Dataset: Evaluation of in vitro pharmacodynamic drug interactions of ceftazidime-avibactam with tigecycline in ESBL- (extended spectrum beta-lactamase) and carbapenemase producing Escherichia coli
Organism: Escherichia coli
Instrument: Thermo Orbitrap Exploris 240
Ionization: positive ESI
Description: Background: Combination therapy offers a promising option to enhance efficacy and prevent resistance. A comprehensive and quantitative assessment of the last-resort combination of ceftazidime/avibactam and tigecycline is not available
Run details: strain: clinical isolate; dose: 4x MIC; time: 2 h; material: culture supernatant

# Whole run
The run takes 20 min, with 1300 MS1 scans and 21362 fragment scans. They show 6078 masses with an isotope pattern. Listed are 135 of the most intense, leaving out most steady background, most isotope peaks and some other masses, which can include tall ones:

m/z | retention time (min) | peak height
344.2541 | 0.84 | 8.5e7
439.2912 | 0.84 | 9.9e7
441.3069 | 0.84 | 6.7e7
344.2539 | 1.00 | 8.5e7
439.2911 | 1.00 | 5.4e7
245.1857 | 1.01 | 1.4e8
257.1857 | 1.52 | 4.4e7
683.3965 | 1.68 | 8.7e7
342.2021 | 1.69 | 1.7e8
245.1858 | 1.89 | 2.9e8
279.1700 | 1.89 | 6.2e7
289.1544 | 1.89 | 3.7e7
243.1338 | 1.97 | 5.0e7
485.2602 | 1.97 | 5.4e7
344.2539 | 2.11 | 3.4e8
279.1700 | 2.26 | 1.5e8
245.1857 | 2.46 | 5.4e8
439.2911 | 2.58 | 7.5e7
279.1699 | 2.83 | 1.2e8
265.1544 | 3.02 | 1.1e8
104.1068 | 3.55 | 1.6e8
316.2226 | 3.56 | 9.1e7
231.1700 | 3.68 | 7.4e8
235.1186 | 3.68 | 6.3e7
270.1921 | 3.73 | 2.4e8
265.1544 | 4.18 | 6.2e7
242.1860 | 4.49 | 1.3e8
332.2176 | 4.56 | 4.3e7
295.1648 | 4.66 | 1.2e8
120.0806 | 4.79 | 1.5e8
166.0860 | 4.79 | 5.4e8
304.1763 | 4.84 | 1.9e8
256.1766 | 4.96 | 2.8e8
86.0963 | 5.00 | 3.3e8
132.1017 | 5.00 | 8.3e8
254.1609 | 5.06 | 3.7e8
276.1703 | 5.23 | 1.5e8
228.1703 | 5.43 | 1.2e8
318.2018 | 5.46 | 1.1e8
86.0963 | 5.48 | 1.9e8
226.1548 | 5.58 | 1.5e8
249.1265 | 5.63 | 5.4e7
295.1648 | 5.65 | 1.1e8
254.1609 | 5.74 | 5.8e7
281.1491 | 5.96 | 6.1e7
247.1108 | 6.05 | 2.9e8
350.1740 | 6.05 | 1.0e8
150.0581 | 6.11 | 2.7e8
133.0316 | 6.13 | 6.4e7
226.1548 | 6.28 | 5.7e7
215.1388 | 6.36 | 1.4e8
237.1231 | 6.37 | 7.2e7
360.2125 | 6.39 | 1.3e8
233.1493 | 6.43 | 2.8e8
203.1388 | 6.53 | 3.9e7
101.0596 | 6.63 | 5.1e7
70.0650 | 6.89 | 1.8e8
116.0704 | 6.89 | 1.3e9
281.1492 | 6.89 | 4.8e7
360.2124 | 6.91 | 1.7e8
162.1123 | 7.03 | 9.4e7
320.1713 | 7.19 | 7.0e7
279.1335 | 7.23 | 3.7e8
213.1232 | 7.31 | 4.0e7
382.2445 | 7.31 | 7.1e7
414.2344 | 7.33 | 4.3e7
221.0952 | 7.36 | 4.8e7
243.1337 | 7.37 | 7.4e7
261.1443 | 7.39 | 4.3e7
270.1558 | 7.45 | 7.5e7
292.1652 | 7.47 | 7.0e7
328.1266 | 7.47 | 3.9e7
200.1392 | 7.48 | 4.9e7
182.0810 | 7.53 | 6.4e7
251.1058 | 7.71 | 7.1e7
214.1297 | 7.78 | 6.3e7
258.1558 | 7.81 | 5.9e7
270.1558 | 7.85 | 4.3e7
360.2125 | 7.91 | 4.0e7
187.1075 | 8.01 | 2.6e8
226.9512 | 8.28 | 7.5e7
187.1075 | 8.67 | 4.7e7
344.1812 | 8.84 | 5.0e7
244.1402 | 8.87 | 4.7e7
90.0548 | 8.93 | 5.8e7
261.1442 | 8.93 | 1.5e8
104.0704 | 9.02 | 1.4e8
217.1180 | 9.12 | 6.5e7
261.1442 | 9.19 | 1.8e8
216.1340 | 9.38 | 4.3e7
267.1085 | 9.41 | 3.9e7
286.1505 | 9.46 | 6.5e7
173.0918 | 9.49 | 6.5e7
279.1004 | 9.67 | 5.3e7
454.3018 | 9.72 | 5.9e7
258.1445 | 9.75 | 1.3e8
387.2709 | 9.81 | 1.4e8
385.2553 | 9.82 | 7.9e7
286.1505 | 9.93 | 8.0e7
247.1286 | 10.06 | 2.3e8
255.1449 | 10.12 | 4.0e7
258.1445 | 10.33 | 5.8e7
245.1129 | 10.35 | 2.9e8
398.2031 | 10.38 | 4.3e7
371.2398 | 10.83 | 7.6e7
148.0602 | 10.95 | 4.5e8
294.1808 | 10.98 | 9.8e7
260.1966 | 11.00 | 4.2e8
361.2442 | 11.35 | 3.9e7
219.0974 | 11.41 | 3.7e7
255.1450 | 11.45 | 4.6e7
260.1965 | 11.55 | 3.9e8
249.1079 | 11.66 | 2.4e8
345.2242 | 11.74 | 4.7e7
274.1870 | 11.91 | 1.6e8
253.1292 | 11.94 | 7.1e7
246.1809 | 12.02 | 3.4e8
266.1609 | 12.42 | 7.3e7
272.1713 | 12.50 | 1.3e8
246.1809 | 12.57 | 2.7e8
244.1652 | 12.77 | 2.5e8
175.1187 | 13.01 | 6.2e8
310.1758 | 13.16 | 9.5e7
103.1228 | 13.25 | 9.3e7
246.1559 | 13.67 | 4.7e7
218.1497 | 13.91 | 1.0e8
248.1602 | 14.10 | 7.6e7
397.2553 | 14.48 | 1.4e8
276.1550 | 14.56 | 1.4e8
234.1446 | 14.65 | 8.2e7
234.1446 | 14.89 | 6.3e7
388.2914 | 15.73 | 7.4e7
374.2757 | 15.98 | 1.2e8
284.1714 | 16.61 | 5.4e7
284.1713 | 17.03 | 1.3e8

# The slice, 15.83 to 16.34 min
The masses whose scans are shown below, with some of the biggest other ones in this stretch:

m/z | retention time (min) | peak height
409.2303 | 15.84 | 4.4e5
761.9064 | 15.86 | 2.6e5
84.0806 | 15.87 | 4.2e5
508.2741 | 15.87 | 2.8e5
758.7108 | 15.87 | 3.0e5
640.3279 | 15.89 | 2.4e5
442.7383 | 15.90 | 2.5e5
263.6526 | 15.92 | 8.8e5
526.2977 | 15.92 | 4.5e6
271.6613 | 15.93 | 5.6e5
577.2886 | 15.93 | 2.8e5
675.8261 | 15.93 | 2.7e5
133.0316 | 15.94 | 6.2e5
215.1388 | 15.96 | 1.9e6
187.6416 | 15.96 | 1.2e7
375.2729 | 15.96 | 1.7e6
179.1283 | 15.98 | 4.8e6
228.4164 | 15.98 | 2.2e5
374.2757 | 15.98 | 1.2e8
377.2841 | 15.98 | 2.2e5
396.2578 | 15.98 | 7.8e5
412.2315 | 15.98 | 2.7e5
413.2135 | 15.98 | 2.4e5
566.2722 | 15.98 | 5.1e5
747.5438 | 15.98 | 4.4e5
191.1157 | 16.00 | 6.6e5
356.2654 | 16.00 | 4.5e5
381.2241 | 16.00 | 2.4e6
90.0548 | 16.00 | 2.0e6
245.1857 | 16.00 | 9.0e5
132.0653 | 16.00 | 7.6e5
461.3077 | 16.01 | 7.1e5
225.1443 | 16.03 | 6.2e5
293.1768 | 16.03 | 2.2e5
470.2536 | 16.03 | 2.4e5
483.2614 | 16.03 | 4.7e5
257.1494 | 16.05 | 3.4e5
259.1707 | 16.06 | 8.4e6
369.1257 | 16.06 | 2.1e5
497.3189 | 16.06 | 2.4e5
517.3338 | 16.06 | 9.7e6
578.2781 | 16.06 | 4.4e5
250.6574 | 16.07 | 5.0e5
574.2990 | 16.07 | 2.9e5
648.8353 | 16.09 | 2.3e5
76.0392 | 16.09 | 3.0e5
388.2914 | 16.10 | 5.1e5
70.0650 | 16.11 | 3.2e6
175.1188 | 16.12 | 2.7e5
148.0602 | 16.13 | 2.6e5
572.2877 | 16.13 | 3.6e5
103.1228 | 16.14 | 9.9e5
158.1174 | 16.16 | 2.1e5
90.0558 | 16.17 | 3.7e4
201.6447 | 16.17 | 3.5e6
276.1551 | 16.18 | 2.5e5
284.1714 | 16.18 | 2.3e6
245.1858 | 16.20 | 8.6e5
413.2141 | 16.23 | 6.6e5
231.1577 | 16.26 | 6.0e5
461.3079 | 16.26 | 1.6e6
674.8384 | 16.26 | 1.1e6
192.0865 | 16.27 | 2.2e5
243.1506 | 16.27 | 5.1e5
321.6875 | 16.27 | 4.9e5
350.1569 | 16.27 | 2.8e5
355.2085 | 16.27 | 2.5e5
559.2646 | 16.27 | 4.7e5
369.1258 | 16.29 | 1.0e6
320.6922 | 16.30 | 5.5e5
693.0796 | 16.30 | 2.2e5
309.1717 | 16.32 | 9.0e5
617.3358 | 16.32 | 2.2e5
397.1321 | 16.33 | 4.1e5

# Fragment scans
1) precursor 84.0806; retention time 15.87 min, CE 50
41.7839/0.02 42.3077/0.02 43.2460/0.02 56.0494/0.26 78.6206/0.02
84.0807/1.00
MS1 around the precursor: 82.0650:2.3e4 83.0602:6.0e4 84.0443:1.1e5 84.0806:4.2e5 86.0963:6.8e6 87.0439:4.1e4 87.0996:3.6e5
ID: Likely formula C5H9N ([M+H]+, ion C5H10N+). A better scan would help confirm this. (p = 0.78).
Possible structures for C5H9N [M+H]+ (probability):
- 2-Methylbutyronitrile, CCC(C)C#N (29%)
- other (71%)
Assigned peaks:
- 56.0494: C3H6N+ (C2H4 lost)
- 84.0807: C5H10N+ precursor

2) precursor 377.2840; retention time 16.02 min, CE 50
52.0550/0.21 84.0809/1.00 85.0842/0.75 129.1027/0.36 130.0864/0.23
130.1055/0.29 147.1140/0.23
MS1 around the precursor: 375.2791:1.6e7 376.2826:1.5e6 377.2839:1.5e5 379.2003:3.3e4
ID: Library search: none. No confident formula. Small ions: 130.0864 C6H12NO2+, 84.0809 C5H10N+. Often a marker: 84.0809 (lysine or pipecolate immonium); isomers are possible.

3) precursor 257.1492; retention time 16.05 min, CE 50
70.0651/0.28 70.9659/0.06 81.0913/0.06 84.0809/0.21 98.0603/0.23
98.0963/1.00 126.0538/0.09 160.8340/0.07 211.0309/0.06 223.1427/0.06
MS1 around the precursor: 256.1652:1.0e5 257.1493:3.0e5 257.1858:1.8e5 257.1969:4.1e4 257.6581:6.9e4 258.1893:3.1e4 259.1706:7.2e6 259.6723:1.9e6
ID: Likely formula C12H20N2O4 ([M+H]+, ion C12H21N2O4+). (p = 0.74). Class: Carboxylic acids and derivatives.
Possible structures for C12H20N2O4 [M+H]+ (probability):
- CCC(C)C(NC(=O)CN1CCCC1=O)C(=O)O (10%)
- CC(C)CC(NC(=O)C1CCCN1C=O)C(=O)O (in silico) (6%)
- CCC(C)C(NC(=O)C1CCCN1C=O)C(=O)O (in silico) (5%)
- CC(C)CC(NC(=O)CN1CCCC1=O)C(=O)O (3%)
- other (76%)
Assigned peaks:
- 70.0651: C4H8N+
- 84.0809: C5H10N+
- 98.0603: C5H8NO+
- 98.0963: C6H12N+

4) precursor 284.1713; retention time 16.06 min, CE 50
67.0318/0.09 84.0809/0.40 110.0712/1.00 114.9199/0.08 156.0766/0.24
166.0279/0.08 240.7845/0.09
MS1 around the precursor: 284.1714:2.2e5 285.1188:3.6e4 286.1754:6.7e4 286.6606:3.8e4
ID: [M+H]+ of C12H21N5O3; a weak lead is lysylhistidine, NCCCCC(N)C(=O)NC(Cc1cnc[nH]1)C(=O)O or something close to it. (p = 0.70).
Assigned peaks:
- 84.0809: C5H10N+
- 110.0712: C5H8N3+
- 156.0766: C6H10N3O2+

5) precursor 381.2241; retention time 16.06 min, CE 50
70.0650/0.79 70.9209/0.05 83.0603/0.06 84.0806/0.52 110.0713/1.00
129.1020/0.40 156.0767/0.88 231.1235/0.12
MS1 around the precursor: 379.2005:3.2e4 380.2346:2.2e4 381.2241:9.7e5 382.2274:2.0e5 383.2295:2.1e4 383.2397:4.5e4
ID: [M+H]+ of C17H28N6O4; a weak lead is NCCCCC(NC(=O)C1CCCN1)C(=O)NC(Cc1cnc[nH]1)C(=O)O or something close to it. (p = 0.67).
Assigned peaks:
- 70.0650: C4H8N+
- 83.0603: C4H7N2+
- 84.0806: C5H10N+
- 110.0713: C5H8N3+
- 129.1020: C6H13N2O+
- 156.0767: C6H10N3O2+
- 231.1235: C12H15N4O+

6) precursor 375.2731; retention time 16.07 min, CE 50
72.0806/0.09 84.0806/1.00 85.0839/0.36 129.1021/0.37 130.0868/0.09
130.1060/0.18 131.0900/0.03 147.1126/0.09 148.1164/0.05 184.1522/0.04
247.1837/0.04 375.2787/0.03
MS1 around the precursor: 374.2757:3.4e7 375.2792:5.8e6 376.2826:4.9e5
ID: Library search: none. No confident formula. Small ions: 147.1126 C6H15N2O2+, 129.1021 C6H13N2O+, 84.0806 C5H10N+, 72.0806 C4H10N+. Often a marker: 84.0806 (lysine or pipecolate immonium); isomers are possible. The spectrum may be mixed.

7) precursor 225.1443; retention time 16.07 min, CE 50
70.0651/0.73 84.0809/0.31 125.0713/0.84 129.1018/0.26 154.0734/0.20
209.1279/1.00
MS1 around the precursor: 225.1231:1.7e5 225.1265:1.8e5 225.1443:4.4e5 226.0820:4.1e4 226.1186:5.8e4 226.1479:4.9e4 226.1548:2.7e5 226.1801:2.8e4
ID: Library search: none. No confident formula.

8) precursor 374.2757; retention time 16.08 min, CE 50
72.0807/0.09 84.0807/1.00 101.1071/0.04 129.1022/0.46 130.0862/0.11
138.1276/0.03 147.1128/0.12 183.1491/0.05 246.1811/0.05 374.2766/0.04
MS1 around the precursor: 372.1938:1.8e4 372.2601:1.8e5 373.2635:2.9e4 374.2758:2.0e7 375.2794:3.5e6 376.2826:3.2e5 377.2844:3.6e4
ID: [M+H]+ of C17H35N5O4; a weak lead is lysylvalyllysine, CC(C)C(NC(=O)C(N)CCCCN)C(=O)NC(CCCCN)C(=O)O or something close to it. (p = 0.52).
Assigned peaks:
- 72.0807: C4H10N+
- 84.0807: C5H10N+
- 129.1022: C6H13N2O+
- 130.0862: C6H12NO2+
- 147.1128: C6H15N2O2+
- 183.1491: C10H19N2O+
- 246.1811: C11H24N3O3+
- 374.2766: C17H36N5O4+ precursor

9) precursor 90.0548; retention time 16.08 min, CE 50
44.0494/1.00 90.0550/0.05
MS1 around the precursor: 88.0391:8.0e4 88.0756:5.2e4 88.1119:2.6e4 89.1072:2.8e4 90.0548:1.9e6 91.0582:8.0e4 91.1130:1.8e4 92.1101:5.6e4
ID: [M+H]+ of C3H7NO2; best candidate, uncertain: Alanine, CC(N)C(=O)O. (p = 0.51).
Possible structures for C3H7NO2 [M+H]+ (probability):
- Alanine, CC(N)C(=O)O (51%)
- Sarcosine, CNCC(=O)O (13%)
- other (36%)
Assigned peaks:
- 44.0494: C2H6N+ (CH2O2 lost)
- 90.0550: C3H8NO2+ precursor

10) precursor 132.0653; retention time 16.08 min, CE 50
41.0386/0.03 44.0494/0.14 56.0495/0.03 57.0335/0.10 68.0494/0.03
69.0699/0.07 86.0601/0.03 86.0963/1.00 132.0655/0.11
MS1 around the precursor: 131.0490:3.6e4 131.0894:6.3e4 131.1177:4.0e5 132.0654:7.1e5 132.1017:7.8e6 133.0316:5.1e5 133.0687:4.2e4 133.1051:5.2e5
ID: Ion formula C5H10NO3+; adduct and structure open. Much of the strong signal is not assigned to this ion. The spectrum may be mixed.

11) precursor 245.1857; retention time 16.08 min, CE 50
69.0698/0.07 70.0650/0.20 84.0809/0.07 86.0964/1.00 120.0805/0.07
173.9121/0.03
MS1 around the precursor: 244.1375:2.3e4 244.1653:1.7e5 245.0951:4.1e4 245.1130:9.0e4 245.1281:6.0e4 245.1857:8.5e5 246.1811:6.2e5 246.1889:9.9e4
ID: [M+H]+ of C12H24N2O3; a weak lead is H-Leu-Ile-OH, CCC(C)C(NC(=O)C(N)CC(C)C)C(=O)O or something close to it. (p = 0.57).
Assigned peaks:
- 69.0698: C5H9+
- 70.0650: C4H8N+
- 84.0809: C5H10N+
- 86.0964: C5H12N+
- 120.0805: C8H10N+

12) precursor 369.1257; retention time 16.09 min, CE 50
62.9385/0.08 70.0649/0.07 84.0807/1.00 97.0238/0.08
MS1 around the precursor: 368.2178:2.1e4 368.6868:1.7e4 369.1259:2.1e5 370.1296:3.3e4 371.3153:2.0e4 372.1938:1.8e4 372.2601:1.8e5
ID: Likely formula C12H24N4O5S2 ([M+H]+, ion C12H25N4O5S2+). A better scan would help confirm this. (p = 0.77).
Possible structures for C12H24N4O5S2 [M+H]+ (probability):
- NCCCCC(N)C(=O)NC(CSSCC(N)C(=O)O)C(=O)O (in silico) (17%)
- other (83%)
Assigned peaks:
- 70.0649: C4H8N+
- 84.0807: C5H10N+

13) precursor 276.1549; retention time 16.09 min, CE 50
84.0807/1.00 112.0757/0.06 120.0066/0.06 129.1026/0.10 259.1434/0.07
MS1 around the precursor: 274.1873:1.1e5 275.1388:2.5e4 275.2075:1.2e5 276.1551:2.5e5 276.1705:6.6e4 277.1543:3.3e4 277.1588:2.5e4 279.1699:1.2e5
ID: Best ion formula, uncertain: C11H22N3O5+. (p = 0.84).
Assigned peaks:
- 84.0807: C5H10N+
- 112.0757: C6H10NO+
- 129.1026: C6H13N2O+

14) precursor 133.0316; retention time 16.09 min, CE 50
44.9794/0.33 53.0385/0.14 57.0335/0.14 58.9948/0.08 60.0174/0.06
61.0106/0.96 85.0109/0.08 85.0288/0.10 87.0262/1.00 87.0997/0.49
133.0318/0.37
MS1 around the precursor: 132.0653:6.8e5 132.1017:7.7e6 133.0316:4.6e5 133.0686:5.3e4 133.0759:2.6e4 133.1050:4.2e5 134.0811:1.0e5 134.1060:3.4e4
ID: Likely formula C5H8O2S ([M+H]+, ion C5H9O2S+). (p = 0.73) The spectrum may be mixed.
Possible structures for C5H8O2S [M+H]+ (probability):
- 3-methylsulfanyloxolan-2-one, CSC1CCOC1=O (19%)
- other (81%)
Assigned peaks:
- 44.9794: CHS+ (C4H8O2 lost)
- 53.0385: C4H5+ (CH4O2S lost)
- 57.0335: C3H5O+ (C2H4OS lost)
- 58.9948: C2H3S+ (C3H6O2 lost)
- 61.0106: C2H5S+ (C3H4O2 lost)
- 85.0109: C4H5S+ (CH4O2 lost)
- 85.0288: C4H5O2+ (CH4S lost)
- 87.0262: C4H7S+ (CH2O2 lost)
- 133.0318: C5H9O2S+ precursor

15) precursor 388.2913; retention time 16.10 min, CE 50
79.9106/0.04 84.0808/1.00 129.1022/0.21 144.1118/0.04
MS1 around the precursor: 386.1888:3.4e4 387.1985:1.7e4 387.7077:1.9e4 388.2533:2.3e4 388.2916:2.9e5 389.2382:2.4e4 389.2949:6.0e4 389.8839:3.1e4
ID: Best ion formula, uncertain: C18H38N5O4+. (p = 0.51).
Possible structures for C18H37N5O4 [M+H]+ (probability):
- lysylisoleucyllysine, CCC(C)C(NC(=O)C(N)CCCCN)C(=O)NC(CCCCN)C(=O)O (15%)
- other (85%)
Assigned peaks:
- 84.0808: C5H10N+
- 129.1022: C6H13N2O+

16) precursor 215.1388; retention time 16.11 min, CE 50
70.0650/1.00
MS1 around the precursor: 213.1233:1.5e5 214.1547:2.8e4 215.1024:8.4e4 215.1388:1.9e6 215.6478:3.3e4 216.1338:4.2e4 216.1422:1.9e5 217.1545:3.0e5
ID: [M+H]+ of C10H18N2O3; probably H-Pro-Val-OH, CC(C)C(NC(=O)C1CCCN1)C(=O)O or a near isomer. (p = 0.78).
Assigned peaks:
- 70.0650: C4H8N+

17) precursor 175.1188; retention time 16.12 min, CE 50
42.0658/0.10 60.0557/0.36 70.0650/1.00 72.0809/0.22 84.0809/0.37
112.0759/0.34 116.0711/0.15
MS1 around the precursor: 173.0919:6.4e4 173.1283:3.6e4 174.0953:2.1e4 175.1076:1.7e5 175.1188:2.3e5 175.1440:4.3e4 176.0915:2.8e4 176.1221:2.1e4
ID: Likely Arginine, NC(N)=NCCCC(N)C(=O)O (C6H14N4O2, [M+H]+). (p = 0.79).
Possible structures for C6H14N4O2 [M+H]+ (probability):
- Arginine, NC(N)=NCCCC(N)C(=O)O (79%)
- other (21%)
Assigned peaks:
- 70.0650: C4H8N+
- 72.0809: C4H10N+
- 84.0809: C5H10N+ (CH5N3O2 lost)
- 116.0711: C5H10NO2+ (piece *CCCC(N)C(=O)O)

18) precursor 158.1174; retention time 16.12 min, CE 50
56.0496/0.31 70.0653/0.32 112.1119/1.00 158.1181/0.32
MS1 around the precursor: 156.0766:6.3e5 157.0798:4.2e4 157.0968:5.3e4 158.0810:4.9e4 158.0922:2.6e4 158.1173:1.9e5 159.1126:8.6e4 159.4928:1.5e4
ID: Likely formula C8H15NO2 ([M+H]+, ion C8H16NO2+). (p = 0.88).
Assigned peaks:
- 56.0496: C3H6N+
- 70.0653: C4H8N+ (C4H8O2 lost)
- 112.1119: C7H14N+ (CH2O2 lost)
- 158.1181: C8H16NO2+ precursor

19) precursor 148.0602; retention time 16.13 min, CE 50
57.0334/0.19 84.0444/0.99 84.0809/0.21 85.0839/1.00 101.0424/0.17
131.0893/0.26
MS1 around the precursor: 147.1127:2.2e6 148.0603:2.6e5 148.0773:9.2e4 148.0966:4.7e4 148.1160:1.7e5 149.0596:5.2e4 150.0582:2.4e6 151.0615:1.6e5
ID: Ion formula C5H10NO4+; adduct and structure open. Much of the strong signal is not assigned to this ion. The spectrum may be mixed.

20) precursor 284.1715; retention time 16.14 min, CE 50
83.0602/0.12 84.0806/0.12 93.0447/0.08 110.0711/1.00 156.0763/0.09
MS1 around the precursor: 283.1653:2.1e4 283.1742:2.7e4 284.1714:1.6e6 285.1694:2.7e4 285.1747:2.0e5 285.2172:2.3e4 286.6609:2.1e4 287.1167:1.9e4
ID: [M+H]+ of C12H21N5O3; a weak lead is Histidinyl-Lysine, NCCCCC(NC(=O)C(N)Cc1c[nH]cn1)C(=O)O or something close to it. (p = 0.51).
Possible structures for C12H21N5O3 [M+H]+ (probability):
- Histidinyl-Lysine, NCCCCC(NC(=O)C(N)Cc1c[nH]cn1)C(=O)O (33%)
- lysylhistidine, NCCCCC(N)C(=O)NC(Cc1cnc[nH]1)C(=O)O (14%)
- other (53%)
Assigned peaks:
- 83.0602: C4H7N2+
- 84.0806: C5H10N+
- 93.0447: C5H5N2+
- 110.0711: C5H8N3+
- 156.0763: C6H10N3O2+

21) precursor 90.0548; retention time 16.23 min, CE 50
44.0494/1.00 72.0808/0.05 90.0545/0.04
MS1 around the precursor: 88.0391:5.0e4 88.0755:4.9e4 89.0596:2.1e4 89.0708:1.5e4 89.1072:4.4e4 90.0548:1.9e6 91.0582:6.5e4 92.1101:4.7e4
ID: [M+H]+ of C3H7NO2; best candidate, uncertain: Alanine, CC(N)C(=O)O. (p = 0.51).
Possible structures for C3H7NO2 [M+H]+ (probability):
- Alanine, CC(N)C(=O)O (51%)
- Sarcosine, CNCC(=O)O (13%)
- other (36%)
Assigned peaks:
- 44.0494: C2H6N+ (CH2O2 lost)
- 90.0545: C3H8NO2+ precursor

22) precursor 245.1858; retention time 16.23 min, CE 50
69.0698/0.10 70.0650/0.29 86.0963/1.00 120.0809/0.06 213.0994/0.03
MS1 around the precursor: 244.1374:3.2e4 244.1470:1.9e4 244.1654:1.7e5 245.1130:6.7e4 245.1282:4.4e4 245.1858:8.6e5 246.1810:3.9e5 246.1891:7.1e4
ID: [M+H]+ of C12H24N2O3; a weak lead is H-Leu-Ile-OH, CCC(C)C(NC(=O)C(N)CC(C)C)C(=O)O or something close to it. (p = 0.57).
Assigned peaks:
- 69.0698: C5H9+
- 70.0650: C4H8N+
- 86.0963: C5H12N+
- 120.0809: C8H10N+

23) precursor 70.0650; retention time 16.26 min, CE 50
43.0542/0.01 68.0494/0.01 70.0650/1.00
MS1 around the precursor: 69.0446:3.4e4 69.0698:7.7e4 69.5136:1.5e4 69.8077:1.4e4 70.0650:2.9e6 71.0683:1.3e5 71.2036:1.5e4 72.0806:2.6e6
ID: Ion formula C4H8N+; adduct and structure open. May be an in-source fragment. (p = 0.99).
Assigned peaks:
- 43.0542: C3H7+ (HCN lost)
- 70.0650: C4H8N+ precursor

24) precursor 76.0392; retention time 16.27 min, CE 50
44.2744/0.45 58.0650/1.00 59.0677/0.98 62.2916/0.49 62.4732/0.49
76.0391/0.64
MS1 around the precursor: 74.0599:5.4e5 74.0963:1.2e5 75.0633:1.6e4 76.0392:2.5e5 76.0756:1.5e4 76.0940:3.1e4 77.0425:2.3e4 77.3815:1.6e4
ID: Best ion formula, uncertain: C2H6NO2+. Much of the strong signal is not assigned to this ion.

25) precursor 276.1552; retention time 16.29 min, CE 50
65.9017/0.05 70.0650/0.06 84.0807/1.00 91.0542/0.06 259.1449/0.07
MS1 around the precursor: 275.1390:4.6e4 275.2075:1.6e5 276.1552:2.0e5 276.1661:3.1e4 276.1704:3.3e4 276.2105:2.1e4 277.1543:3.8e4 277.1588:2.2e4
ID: Likely formula C11H21N3O5 ([M+H]+, ion C11H22N3O5+). A better scan would help confirm this. (p = 0.93).
Possible structures for C11H21N3O5 [M+H]+ (probability):
- lysylglutamic acid, NCCCCC(N)C(=O)NC(CCC(=O)O)C(=O)O (48%)
- gamma-Glutamyllysine, NCCCCC(NC(=O)CCC(N)C(=O)O)C(=O)O (3%)
- other (49%)
Assigned peaks:
- 70.0650: C4H8N+
- 84.0807: C5H10N+
- 91.0542: C7H7+

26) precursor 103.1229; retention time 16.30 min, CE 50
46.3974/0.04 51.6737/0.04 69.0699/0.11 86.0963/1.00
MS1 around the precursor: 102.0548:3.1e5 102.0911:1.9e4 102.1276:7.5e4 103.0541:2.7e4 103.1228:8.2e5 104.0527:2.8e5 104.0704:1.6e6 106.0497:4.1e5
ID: [M+H]+ of C5H14N2: Cadaverine, NCCCCCN. (p = 0.91). Class: Organonitrogen compounds.
Possible structures for C5H14N2 [M+H]+ (probability):
- Cadaverine, NCCCCCN (91%)
- other (9%)
Assigned peaks:
- 86.0963: C5H12N+ (NH3 lost)

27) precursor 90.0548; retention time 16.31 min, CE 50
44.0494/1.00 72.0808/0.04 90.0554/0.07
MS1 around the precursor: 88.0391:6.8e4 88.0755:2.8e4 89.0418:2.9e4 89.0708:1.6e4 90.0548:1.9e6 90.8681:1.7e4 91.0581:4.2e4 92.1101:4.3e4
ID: [M+H]+ of C3H7NO2; best candidate, uncertain: Alanine, CC(N)C(=O)O. (p = 0.51).
Possible structures for C3H7NO2 [M+H]+ (probability):
- Alanine, CC(N)C(=O)O (51%)
- Sarcosine, CNCC(=O)O (13%)
- other (36%)
Assigned peaks:
- 44.0494: C2H6N+ (CH2O2 lost)
- 90.0554: C3H8NO2+ precursor

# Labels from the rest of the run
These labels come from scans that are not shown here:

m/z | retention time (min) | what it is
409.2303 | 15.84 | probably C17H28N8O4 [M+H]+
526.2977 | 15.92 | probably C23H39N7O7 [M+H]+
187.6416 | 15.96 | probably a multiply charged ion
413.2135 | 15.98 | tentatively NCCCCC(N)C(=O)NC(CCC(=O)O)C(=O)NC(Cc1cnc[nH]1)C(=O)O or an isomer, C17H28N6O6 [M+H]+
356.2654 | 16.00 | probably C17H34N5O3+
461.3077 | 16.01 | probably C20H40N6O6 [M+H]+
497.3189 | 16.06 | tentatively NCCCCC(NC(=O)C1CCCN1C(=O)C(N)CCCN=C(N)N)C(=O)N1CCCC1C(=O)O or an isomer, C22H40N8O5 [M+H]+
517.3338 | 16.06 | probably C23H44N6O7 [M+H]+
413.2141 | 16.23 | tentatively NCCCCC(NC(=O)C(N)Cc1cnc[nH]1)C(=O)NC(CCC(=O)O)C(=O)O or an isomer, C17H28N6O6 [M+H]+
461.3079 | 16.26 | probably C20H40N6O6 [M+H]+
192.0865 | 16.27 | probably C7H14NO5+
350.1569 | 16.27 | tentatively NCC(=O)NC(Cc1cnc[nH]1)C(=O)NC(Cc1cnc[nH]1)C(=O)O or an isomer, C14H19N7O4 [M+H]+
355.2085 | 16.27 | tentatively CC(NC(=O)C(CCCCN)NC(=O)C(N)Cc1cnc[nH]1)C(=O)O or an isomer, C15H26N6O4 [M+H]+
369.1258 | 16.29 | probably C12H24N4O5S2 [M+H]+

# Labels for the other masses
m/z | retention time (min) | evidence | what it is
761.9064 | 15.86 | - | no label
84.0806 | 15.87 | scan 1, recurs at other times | probably C5H9N [M+H]+ (perhaps background, or a peak's tail)
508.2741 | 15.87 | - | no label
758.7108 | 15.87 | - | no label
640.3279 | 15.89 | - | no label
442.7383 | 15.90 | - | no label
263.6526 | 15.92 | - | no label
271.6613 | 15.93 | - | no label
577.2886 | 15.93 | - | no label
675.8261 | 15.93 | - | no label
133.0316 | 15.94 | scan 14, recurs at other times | probably C5H8O2S [M+H]+ (the spectrum may be mixed) (perhaps background, or a peak's tail)
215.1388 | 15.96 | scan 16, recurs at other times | likely H-Pro-Val-OH or an isomer, C10H18N2O3 [M+H]+ (perhaps background, or a peak's tail)
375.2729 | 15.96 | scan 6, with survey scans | probably an isotope peak of 374.2757
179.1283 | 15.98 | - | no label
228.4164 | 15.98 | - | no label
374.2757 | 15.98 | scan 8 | tentatively lysylvalyllysine or an isomer, C17H35N5O4 [M+H]+
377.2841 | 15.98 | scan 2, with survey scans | probably an isotope peak of 374.2757
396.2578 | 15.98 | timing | probably [M+Na]+ of the molecule that gives 374.2757 (tentatively lysylvalyllysine or an isomer)
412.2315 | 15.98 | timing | probably [M+K]+ of the molecule that gives 374.2757 (tentatively lysylvalyllysine or an isomer)
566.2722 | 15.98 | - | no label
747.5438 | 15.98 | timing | probably [2M+H]+ of the molecule that gives 374.2757 (tentatively lysylvalyllysine or an isomer)
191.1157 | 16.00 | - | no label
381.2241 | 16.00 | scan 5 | tentatively NCCCCC(NC(=O)C1CCCN1)C(=O)NC(Cc1cnc[nH]1)C(=O)O or an isomer, C17H28N6O4 [M+H]+
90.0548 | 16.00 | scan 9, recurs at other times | tentatively Alanine, C3H7NO2 [M+H]+ (perhaps background, or a peak's tail)
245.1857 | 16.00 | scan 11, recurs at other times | tentatively H-Leu-Ile-OH or an isomer, C12H24N2O3 [M+H]+ (perhaps background, or a peak's tail)
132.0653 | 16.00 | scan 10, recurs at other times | probably C5H10NO3+ (the spectrum may be mixed) (perhaps background, or a peak's tail)
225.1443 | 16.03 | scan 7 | no label
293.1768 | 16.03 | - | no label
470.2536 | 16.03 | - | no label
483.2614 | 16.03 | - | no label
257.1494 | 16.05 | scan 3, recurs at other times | probably C12H20N2O4 [M+H]+ (perhaps background, or a peak's tail)
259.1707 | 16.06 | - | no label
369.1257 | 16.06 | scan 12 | probably C12H24N4O5S2 [M+H]+
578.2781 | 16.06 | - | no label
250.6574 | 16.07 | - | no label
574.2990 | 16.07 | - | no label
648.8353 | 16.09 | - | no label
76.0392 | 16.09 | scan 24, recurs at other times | tentatively C2H6NO2+ (the spectrum may be mixed) (perhaps background, or a peak's tail)
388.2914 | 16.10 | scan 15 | tentatively C18H38N5O4+
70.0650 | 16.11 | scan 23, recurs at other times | C4H8N+ (perhaps background, or a peak's tail)
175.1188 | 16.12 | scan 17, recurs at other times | likely Arginine, C6H14N4O2 [M+H]+ (perhaps background, or a peak's tail)
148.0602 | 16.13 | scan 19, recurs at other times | probably C5H10NO4+ (the spectrum may be mixed) (perhaps background, or a peak's tail)
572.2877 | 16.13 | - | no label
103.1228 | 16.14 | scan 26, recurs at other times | Cadaverine, C5H14N2 [M+H]+ (perhaps background, or a peak's tail)
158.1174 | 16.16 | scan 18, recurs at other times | probably C8H15NO2 [M+H]+ (perhaps background, or a peak's tail)
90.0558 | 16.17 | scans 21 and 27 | tentatively Alanine, C3H7NO2 [M+H]+
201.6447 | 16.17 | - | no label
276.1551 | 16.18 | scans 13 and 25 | probably C11H21N3O5 [M+H]+
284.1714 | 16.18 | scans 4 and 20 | tentatively lysylhistidine or an isomer, C12H21N5O3 [M+H]+
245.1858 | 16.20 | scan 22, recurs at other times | tentatively H-Leu-Ile-OH or an isomer, C12H24N2O3 [M+H]+ (perhaps background, or a peak's tail)
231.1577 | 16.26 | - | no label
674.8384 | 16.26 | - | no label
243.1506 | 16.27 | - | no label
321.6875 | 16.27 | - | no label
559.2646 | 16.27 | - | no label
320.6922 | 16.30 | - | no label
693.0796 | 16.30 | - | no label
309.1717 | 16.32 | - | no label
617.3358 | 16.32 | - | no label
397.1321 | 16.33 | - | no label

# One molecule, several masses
- At 15.98 min, 4 masses probably come from one molecule, tentatively lysylvalyllysine or an isomer (C17H35N5O4): 374.2757 [M+H]+, 396.2578 [M+Na]+, 412.2315 [M+K]+ and 747.5438 [2M+H]+.